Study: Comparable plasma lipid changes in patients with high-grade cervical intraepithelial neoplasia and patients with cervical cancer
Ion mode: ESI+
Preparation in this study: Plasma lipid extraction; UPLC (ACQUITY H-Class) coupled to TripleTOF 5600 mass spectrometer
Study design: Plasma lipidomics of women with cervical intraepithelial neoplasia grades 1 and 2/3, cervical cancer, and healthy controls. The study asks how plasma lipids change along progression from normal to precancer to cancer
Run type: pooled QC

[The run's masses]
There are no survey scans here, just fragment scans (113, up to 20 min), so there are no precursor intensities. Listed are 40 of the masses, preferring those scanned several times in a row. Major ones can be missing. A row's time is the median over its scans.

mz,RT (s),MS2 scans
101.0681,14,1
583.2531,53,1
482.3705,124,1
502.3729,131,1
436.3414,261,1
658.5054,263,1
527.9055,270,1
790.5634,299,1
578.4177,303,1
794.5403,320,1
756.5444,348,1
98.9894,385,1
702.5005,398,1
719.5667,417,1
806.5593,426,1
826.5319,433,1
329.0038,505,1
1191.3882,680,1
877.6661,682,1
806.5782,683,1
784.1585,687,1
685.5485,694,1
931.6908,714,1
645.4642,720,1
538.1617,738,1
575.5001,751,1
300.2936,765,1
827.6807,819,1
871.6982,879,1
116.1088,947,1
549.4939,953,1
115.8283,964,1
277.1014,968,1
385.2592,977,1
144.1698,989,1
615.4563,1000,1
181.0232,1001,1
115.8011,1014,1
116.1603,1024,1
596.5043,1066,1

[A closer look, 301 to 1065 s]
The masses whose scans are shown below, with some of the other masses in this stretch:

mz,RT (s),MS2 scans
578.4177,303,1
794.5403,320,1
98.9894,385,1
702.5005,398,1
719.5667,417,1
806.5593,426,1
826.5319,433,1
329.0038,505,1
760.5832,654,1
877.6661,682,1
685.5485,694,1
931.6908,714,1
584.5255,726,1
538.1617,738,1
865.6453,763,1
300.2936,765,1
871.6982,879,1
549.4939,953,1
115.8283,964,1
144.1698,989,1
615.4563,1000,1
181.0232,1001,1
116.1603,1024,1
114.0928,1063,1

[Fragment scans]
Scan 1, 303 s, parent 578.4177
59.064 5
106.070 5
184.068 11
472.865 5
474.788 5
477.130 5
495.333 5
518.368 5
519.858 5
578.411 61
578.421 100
Best ion formula, uncertain: C30H61NO7P+.

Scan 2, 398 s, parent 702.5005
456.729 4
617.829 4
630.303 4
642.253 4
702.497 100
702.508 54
Best ion formula, uncertain: C38H73NO8P+. A better scan would help confirm this.

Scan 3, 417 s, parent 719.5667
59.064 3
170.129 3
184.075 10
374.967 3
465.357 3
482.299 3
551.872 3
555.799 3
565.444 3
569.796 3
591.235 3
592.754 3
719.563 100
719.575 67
Best ion formula, uncertain: C39H80N2O7P+.

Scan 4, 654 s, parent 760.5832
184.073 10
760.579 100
A weak lead: PC 34:1, C42H82NO8P, [M+H]+.
Peak formulas, by exact mass: 760.579 = C42H83NO8P+ (precursor); 184.073 = C5H15NO4P+

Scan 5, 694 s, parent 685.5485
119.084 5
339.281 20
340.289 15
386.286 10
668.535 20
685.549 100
Best ion formula, uncertain: C42H73N2O5+. A better scan would help confirm this.
Peak formulas, by exact mass: 685.549 = C42H73N2O5+ (precursor); 339.281 = C23H35N2+

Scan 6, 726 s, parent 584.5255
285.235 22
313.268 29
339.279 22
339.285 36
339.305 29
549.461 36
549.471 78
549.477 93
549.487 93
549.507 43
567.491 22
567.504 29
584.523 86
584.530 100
Best ion formula, uncertain: C35H70NO5+.

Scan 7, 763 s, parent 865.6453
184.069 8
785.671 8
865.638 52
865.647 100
Best ion formula, uncertain: C49H90N2O8P+.

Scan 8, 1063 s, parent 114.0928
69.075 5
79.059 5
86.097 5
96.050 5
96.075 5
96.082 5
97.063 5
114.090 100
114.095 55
Best ion formula, uncertain: C6H12NO+.

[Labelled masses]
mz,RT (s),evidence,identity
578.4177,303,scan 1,tentatively C30H61NO7P+
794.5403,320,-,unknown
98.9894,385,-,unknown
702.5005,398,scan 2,tentatively C38H73NO8P+
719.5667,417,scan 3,tentatively C39H80N2O7P+
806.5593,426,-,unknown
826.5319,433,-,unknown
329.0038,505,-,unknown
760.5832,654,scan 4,"tentatively PC 34:1, C42H82NO8P [M+H]+"
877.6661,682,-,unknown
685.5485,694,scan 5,tentatively C42H73N2O5+
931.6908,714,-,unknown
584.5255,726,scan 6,tentatively C35H70NO5+
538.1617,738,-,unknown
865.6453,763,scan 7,tentatively C49H90N2O8P+
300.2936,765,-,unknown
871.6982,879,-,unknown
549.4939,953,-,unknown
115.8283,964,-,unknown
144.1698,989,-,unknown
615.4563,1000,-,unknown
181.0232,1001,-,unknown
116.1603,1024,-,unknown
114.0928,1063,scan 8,tentatively C6H12NO+